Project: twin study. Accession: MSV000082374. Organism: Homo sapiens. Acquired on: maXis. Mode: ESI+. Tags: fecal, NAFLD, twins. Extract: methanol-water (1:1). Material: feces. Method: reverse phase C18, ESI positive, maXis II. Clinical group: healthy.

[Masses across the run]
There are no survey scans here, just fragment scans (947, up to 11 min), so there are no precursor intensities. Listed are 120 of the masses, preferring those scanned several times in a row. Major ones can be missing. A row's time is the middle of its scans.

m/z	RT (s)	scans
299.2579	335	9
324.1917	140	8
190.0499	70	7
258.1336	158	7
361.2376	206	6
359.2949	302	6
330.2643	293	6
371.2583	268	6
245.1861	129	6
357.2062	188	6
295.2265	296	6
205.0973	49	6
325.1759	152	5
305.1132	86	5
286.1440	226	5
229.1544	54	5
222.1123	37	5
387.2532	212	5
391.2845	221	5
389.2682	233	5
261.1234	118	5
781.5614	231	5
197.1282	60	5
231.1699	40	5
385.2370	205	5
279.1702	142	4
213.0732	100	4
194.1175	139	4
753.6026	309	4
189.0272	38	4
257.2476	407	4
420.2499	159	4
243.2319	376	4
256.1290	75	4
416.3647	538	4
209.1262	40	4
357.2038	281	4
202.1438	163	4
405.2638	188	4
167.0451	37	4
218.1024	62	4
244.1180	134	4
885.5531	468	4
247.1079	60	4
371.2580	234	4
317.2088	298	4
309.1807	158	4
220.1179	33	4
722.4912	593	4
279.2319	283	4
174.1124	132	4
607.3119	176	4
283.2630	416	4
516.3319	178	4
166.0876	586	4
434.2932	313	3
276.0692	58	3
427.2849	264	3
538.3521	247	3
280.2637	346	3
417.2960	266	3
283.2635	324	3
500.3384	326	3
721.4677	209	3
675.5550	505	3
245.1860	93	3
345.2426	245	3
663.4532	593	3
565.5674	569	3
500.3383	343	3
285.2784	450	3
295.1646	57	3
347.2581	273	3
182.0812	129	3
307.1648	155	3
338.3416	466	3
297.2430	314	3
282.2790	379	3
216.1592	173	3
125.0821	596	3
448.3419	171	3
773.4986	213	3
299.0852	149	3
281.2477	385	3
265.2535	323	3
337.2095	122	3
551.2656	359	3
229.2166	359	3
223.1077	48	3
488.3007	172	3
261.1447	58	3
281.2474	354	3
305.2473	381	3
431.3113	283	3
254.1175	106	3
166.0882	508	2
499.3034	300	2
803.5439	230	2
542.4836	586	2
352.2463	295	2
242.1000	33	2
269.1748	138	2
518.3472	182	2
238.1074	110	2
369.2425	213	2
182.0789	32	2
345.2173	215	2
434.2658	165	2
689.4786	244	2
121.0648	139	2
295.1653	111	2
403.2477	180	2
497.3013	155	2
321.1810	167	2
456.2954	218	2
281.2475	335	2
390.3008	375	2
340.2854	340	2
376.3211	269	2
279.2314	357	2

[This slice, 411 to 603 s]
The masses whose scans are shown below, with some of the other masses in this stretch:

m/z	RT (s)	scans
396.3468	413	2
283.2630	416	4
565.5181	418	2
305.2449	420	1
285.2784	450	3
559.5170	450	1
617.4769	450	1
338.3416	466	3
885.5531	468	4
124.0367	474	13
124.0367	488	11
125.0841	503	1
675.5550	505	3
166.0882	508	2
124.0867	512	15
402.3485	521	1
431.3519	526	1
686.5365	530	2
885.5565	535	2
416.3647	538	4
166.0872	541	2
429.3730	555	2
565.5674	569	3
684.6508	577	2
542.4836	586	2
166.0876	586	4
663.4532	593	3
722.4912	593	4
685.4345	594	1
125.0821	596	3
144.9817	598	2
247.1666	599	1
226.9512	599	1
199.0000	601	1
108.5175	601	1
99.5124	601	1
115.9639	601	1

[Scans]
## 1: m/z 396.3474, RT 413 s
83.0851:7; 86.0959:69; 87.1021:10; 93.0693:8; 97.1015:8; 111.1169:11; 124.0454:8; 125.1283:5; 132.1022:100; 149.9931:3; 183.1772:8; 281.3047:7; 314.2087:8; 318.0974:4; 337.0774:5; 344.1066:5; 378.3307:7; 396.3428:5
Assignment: Probably FA 18:1 amide of leucine, C24H45NO3, as [M+H]+.
Annotated peaks:
  396.3428 = C24H46NO3+ (precursor)
  132.1022 = C6H14NO2+
  111.1169 = C8H15+
  97.1015 = C7H13+
  93.0693 = C7H9+
  86.0959 = C5H12N+
  83.0851 = C6H11+

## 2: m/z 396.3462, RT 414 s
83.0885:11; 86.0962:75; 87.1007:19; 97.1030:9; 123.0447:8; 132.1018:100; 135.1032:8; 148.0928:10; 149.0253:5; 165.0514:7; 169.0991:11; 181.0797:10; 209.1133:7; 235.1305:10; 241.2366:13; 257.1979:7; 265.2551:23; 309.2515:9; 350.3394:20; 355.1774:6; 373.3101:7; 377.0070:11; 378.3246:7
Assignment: The ion is C24H46NO3+. Likely class: Carboxylic acids and derivatives.
Annotated peaks:
  132.1018 = C6H14NO2+
  123.0447 = C7H7O2+
  86.0962 = C5H12N+

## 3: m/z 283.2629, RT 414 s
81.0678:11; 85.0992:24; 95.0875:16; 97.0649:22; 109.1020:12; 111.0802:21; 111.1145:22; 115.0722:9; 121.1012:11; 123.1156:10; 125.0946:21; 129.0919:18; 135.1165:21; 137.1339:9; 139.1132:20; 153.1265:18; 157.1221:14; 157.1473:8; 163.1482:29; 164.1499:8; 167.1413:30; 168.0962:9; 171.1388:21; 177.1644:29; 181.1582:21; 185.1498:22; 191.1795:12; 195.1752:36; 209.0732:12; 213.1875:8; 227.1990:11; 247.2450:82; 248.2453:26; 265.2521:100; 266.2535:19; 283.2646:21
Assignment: The ion is C18H35O2+. A better scan would help confirm this.

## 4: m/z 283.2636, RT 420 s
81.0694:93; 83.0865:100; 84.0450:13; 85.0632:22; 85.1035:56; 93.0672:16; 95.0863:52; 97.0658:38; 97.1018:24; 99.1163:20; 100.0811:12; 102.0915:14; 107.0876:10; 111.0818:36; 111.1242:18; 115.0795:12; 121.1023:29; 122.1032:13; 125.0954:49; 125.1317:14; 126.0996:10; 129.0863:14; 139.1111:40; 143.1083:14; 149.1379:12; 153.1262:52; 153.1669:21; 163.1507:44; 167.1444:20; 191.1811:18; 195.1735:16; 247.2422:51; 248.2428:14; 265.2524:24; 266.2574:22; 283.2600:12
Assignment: The ion is C18H35O2+. May be an in-source fragment.

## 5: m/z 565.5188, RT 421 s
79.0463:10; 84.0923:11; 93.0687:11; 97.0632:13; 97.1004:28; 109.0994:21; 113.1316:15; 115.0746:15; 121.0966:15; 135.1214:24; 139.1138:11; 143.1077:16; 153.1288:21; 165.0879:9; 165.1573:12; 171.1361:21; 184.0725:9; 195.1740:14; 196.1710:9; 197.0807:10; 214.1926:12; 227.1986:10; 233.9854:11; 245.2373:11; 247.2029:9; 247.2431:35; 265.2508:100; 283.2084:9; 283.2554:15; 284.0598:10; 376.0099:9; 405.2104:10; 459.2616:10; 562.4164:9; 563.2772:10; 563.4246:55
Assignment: Ion formula probably C36H69O4+.

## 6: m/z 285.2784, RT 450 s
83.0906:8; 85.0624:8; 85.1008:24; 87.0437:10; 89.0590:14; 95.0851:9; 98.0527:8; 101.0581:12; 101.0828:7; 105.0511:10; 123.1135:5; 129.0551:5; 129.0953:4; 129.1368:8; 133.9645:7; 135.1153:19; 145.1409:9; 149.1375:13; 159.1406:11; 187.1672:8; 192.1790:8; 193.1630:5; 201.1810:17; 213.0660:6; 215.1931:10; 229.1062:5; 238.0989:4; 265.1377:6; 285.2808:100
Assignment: Low-mass fragments fit 89.0590 C4H9O2+, 87.0437 C4H7O2+, 85.1008 C6H13+. Possible markers: 89.0590 (polyethylene glycol unit). No confident formula. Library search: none.

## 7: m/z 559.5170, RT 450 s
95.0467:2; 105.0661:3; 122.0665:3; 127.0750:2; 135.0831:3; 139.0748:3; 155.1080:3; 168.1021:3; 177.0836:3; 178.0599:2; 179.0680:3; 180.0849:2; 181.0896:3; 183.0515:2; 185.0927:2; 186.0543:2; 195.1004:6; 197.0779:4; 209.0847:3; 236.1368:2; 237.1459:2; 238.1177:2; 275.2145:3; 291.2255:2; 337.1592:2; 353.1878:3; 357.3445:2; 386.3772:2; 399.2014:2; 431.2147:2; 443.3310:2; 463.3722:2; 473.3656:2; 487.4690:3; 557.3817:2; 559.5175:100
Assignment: The ion is C34H68N2NaO2+. This ion alone may not settle the call.

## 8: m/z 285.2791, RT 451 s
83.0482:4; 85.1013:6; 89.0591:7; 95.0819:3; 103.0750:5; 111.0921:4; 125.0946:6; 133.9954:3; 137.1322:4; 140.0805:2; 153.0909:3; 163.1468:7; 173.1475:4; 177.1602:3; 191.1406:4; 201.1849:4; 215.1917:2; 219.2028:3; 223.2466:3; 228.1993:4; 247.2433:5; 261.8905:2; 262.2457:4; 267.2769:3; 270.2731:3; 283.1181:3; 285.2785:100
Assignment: Tentatively the lipid FA 18:0 (C18H36O2, [M+H]+).

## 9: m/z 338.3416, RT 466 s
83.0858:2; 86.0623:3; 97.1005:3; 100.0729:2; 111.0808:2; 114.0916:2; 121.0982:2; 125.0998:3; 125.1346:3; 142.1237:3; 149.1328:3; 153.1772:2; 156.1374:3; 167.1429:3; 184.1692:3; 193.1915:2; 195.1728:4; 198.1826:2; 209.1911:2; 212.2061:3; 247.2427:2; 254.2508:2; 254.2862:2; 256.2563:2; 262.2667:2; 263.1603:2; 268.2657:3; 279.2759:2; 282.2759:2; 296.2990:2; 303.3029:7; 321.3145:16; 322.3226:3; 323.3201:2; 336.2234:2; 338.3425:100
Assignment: Probably FA 22:1 amide, C22H43NO, as [M+H]+.

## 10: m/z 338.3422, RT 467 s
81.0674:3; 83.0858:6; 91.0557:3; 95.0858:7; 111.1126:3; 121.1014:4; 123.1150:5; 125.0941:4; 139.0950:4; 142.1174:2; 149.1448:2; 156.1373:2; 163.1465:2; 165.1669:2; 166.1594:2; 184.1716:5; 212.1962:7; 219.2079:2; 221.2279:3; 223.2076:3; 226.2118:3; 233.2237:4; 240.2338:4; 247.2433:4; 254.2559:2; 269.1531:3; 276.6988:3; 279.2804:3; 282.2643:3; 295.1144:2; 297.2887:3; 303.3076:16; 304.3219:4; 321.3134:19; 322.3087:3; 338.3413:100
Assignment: Probably FA 22:1 amide, C22H43NO, as [M+H]+.

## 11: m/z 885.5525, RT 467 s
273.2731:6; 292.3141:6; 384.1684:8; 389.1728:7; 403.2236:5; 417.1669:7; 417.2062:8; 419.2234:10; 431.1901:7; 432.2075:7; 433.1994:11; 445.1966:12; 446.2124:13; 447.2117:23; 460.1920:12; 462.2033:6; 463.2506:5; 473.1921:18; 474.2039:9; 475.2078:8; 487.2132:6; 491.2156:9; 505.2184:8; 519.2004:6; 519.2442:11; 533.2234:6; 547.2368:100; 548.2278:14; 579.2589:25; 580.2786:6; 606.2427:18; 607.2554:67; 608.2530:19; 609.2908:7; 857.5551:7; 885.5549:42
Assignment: Likely formula C55H72N4O6 ([M+H]+, ion C55H73N4O6+). Likely class: Tetrapyrroles and derivatives.
Annotated peaks:
  885.5549 = C55H73N4O6+ (precursor)
  857.5551 = C54H73N4O5+ (CO lost)
  607.2554 = C35H35N4O6+
  580.2786 = C35H38N3O5+
  579.2589 = C34H35N4O5+
  548.2278 = C34H32N2O5+•
  547.2368 = C35H33NO5+•
  519.2004 = C31H27N4O4+
  491.2156 = C28H31N2O6+
  475.2078 = C36H27O+
  473.1921 = C36H25O+
  460.1920 = C31H26NO3+
  447.2117 = C35H27+
  446.2124 = C31H28NO2+
  445.1966 = C35H25+
  433.1994 = C27H29O5+
  432.2075 = C29H26N3O+
  431.1901 = C21H27N4O6+
  403.2236 = C22H31N2O5+
Structure candidates for C55H72N4O6 [M+H]+, most likely first:
  Pheophytin-b, C=Cc1c(C)c2cc3nc(c4c5[nH]c(cc6nc(cc1[nH]2)C(C=O)=C6CC)c(C)c5C(=O)C4C(=O)OC)C(CCC(=O)OCC=C(C)CCCC(C)CCCC(C)CCCC(C)C)C3C (0.32)
  C=CC1=C(C)c2cc3[nH]c(c4c5nc(cc6[nH]c(cc1n2)c(C=O)c6CC)C(C)=C5C(=O)C4C(=O)OC)C(CCC(=O)OCC=C(C)CCCC(C)CCCC(C)CCCC(C)C)C3C (0.10)
  C=CC1=C(C)C2=NC1=CC1=NC(=C(CC)C1=CO)C=c1[nH]c3c(c1C)C(=O)C(C(=O)OC)C=3C1=NC(=C2)C(C)C1CCC(=O)OCC=C(C)CCCC(C)CCCC(C)CCCC(C)C (0.04)
  C=Cc1c(C=O)c2cc3nc(c4c5[nH]c(cc6nc(cc1[nH]2)C(C)=C6CC)c(C)c5C(=O)C4C(=O)OC)C(CCC(=O)OCC=C(C)CCCC(C)CCCC(C)CCCC(C)C)C3C (0.04)
  not listed (0.50)

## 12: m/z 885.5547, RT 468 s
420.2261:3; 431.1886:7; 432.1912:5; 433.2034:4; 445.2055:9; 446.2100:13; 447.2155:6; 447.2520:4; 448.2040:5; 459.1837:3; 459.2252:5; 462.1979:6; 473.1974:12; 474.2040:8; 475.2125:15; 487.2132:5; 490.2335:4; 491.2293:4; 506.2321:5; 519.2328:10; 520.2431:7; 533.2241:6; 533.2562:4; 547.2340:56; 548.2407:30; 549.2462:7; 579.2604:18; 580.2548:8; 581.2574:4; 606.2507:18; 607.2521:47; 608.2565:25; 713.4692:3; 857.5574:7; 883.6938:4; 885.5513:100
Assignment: Likely formula C55H72N4O6 ([M+H]+, ion C55H73N4O6+). Likely class: Tetrapyrroles and derivatives.
Annotated peaks:
  885.5513 = C55H73N4O6+ (precursor)
  857.5574 = C54H73N4O5+ (CO lost)
  607.2521 = C35H35N4O6+
  580.2548 = C35H36N2O6+•
  579.2604 = C34H35N4O5+
  548.2407 = C35H34NO5+
  547.2340 = C33H31N4O4+
  533.2562 = C33H33N4O3+
  520.2431 = C29H34N3O6+
  506.2321 = C33H32NO4+
  491.2293 = C27H31N4O5+
  490.2335 = C28H32N3O5+
  446.2100 = C31H28NO2+
  445.2055 = C22H29N4O6+
  432.1912 = C25H26N3O4+
  420.2261 = C25H30N3O3+
Structure candidates for C55H72N4O6 [M+H]+, most likely first:
  Pheophytin-b, C=Cc1c(C)c2cc3nc(c4c5[nH]c(cc6nc(cc1[nH]2)C(C=O)=C6CC)c(C)c5C(=O)C4C(=O)OC)C(CCC(=O)OCC=C(C)CCCC(C)CCCC(C)CCCC(C)C)C3C (0.25)
  C=CC1=C(C)c2cc3[nH]c(c4c5nc(cc6[nH]c(cc1n2)c(C=O)c6CC)C(C)=C5C(=O)C4C(=O)OC)C(CCC(=O)OCC=C(C)CCCC(C)CCCC(C)CCCC(C)C)C3C (0.08)
  C=CC1=C(C)C2=NC1=CC1=NC(=C(CC)C1=CO)C=c1[nH]c3c(c1C)C(=O)C(C(=O)OC)C=3C1=NC(=C2)C(C)C1CCC(=O)OCC=C(C)CCCC(C)CCCC(C)CCCC(C)C (0.04)
  C=Cc1c(C=O)c2cc3nc(c4c5[nH]c(cc6nc(cc1[nH]2)C(C)=C6CC)c(C)c5C(=O)C4C(=O)OC)C(CCC(=O)OCC=C(C)CCCC(C)CCCC(C)CCCC(C)C)C3C (0.03)
  not listed (0.60)

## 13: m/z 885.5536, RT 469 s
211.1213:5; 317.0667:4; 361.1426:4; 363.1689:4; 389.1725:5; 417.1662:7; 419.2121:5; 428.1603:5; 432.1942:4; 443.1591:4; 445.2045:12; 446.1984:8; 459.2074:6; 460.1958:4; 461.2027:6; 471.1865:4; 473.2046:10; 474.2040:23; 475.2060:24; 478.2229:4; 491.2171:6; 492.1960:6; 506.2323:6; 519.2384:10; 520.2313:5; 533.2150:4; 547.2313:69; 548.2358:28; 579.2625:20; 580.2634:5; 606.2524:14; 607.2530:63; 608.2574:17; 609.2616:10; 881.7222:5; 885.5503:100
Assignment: Likely formula C55H72N4O6 ([M+H]+, ion C55H73N4O6+). Likely class: Tetrapyrroles and derivatives.
Annotated peaks:
  885.5503 = C55H73N4O6+ (precursor)
  607.2530 = C35H35N4O6+
  579.2625 = C34H35N4O5+
  547.2313 = C33H31N4O4+
  533.2150 = C32H29N4O4+
  519.2384 = C32H31N4O3+
  506.2323 = C33H32NO4+
  491.2171 = C28H31N2O6+
  478.2229 = C28H32NO6+
  475.2060 = C36H27O+
  473.2046 = C28H29N2O5+
  471.1865 = C35H23N2+
  461.2027 = C34H25N2+
  459.2074 = C31H27N2O2+
  446.1984 = C30H26N2O2+•
  445.2045 = C31H27NO2+•
  443.1591 = C26H23N2O5+
  432.1942 = C30H26NO2+
  428.1603 = C25H22N3O4+
  419.2121 = C29H27N2O+
  363.1689 = C22H23N2O3+
  317.0667 = C17H9N4O3+
Structure candidates for C55H72N4O6 [M+H]+, most likely first:
  Pheophytin-b, C=Cc1c(C)c2cc3nc(c4c5[nH]c(cc6nc(cc1[nH]2)C(C=O)=C6CC)c(C)c5C(=O)C4C(=O)OC)C(CCC(=O)OCC=C(C)CCCC(C)CCCC(C)CCCC(C)C)C3C (0.34)
  C=CC1=C(C)c2cc3[nH]c(c4c5nc(cc6[nH]c(cc1n2)c(C=O)c6CC)C(C)=C5C(=O)C4C(=O)OC)C(CCC(=O)OCC=C(C)CCCC(C)CCCC(C)CCCC(C)C)C3C (0.09)
  C=CC1=C(C)C2=NC1=CC1=NC(=C(CC)C1=CO)C=c1[nH]c3c(c1C)C(=O)C(C(=O)OC)C=3C1=NC(=C2)C(C)C1CCC(=O)OCC=C(C)CCCC(C)CCCC(C)CCCC(C)C (0.04)
  CCC1=C(C)c2cc3[nH]c(cc4nc(c5c6[nH]c(cc1n2)c(C)c6C(=O)C=5C(=O)OC)C(CCC(=O)OCC=C(C)CCCC(C)CCCC(C)CCCC(C)C)=C4C)c(C)c3=C(C)O (0.03)
  not listed (0.50)

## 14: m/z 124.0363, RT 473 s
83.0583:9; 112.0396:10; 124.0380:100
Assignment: Ion formula probably C4H7NNaO2+. A better scan would help confirm this.

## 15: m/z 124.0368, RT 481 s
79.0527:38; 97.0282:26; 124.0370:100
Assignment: Ion formula probably C4H7NNaO2+. A better scan would help confirm this.

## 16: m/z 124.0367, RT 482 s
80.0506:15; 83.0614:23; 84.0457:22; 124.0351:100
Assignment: Ion formula probably C4H7NNaO2+. A better scan would help confirm this.

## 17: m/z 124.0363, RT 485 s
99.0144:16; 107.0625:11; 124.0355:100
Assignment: Ion formula probably C4H7NNaO2+. A better scan would help confirm this.

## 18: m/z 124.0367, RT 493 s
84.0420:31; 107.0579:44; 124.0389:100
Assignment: Ion formula probably C4H7NNaO2+.

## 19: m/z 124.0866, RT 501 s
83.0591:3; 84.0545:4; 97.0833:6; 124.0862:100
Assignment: The ion is C6H10N3+.

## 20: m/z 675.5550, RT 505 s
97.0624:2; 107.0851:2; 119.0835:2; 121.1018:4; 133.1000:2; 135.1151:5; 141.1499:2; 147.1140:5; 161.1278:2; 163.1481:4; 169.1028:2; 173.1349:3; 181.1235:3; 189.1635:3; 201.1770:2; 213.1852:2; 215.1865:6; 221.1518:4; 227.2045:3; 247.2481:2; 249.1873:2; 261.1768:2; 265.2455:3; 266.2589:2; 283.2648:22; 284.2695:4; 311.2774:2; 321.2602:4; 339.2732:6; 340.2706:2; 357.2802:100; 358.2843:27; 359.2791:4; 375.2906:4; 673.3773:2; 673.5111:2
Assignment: Ion formula probably C42H75O6+. A better scan would help confirm this.
Annotated peaks:
  375.2906 = C24H39O3+
  359.2791 = C20H39O5+
  357.2802 = C24H37O2+
  121.1018 = C9H13+

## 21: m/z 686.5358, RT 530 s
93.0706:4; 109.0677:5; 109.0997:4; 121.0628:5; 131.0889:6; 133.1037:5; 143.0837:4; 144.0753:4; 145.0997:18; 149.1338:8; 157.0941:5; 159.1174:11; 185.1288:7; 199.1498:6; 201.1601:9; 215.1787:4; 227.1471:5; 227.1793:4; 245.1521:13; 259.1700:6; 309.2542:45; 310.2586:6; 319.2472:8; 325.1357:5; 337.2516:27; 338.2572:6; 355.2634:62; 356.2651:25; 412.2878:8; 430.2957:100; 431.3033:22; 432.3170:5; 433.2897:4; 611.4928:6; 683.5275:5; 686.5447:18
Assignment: Likely formula C42H71NO6 ([M+H]+, ion C42H72NO6+). Likely class: Steroids and steroid derivatives.
Annotated peaks:
  431.3033 = C26H41NO4+•
  430.2957 = C26H40NO4+
  355.2634 = C24H35O2+
  337.2516 = C24H33O+
  319.2472 = C17H35O5+
  259.1700 = C17H23O2+
  245.1521 = C16H21O2+
  227.1793 = C17H23+
  215.1787 = C16H23+
  159.1174 = C12H15+
Structure candidates for C42H71NO6 [M+H]+, most likely first:
  CCCCCCCCCCCCCCCC(=O)OC1CCC2(C)C(CCC3C2CC(=O)C2(C)C(C(C)CCC(=O)NCC(=O)O)CCC32)C1 (in silico) (0.18)
  not listed (0.82)

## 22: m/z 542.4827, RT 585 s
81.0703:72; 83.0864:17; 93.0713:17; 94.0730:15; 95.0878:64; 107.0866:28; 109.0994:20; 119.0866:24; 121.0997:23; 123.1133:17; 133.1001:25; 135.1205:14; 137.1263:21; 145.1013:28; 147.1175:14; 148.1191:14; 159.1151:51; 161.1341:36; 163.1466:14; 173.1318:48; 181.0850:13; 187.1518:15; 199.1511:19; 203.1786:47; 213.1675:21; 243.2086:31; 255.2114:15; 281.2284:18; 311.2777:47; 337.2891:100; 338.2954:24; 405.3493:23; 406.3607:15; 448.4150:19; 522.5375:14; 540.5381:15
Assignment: Low-mass fragments fit 173.1318 C13H17+, 147.1175 C11H15+, 145.1013 C11H13+, 81.0703 C6H9+. No confident formula. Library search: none.

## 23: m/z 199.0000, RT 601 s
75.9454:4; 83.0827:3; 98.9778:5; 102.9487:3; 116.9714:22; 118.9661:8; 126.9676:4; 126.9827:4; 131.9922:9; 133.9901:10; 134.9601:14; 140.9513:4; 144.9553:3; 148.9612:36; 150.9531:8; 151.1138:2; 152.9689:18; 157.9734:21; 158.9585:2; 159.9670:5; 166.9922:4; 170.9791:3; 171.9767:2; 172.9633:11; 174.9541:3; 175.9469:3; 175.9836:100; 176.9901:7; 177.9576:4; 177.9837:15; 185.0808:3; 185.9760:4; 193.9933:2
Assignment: Likely inorganic or metal-containing ion.

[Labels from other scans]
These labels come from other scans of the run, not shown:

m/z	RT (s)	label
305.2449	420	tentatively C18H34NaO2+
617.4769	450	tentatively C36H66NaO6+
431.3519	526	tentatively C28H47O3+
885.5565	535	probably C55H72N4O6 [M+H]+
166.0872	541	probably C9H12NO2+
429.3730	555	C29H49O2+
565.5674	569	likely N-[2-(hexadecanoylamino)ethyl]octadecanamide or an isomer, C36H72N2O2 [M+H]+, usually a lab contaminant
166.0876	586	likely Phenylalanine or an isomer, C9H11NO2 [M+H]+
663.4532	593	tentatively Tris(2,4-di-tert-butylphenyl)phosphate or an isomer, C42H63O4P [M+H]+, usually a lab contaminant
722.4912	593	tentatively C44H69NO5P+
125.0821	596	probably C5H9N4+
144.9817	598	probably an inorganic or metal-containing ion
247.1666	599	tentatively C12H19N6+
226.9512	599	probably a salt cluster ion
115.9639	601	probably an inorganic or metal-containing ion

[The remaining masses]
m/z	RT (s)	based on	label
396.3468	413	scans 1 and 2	likely FA 18:1 amide of leucine, C24H45NO3 [M+H]+
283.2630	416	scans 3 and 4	probably C18H35O2+
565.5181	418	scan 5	tentatively C36H69O4+
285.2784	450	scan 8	tentatively FA 18:0, C18H36O2 [M+H]+
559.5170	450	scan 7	probably C34H68N2NaO2+
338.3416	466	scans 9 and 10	likely FA 22:1 amide, C22H43NO [M+H]+, usually a lab contaminant
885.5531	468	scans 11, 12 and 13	probably C55H72N4O6 [M+H]+
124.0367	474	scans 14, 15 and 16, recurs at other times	tentatively C4H7NNaO2+ (perhaps background, or a peak's tail)
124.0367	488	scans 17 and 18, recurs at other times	tentatively C4H7NNaO2+ (perhaps background, or a peak's tail)
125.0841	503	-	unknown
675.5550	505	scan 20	tentatively C42H75O6+
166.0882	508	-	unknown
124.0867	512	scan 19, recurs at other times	probably C6H10N3+ (perhaps background, or a peak's tail)
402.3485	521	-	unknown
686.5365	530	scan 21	probably C42H71NO6 [M+H]+
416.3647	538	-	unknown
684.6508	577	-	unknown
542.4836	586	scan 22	unknown
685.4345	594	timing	probably [M+Na]+ of the molecule that gives 663.4532 (tentatively Tris(2,4-di-tert-butylphenyl)phosphate or an isomer), usually a lab contaminant
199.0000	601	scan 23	probably an inorganic or metal-containing ion
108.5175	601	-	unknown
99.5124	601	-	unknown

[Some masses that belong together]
- At 593 s, 2 masses probably come from one molecule, tentatively Tris(2,4-di-tert-butylphenyl)phosphate or an isomer (C42H63O4P), usually a lab contaminant: 663.4532 [M+H]+ and 685.4345 [M+Na]+.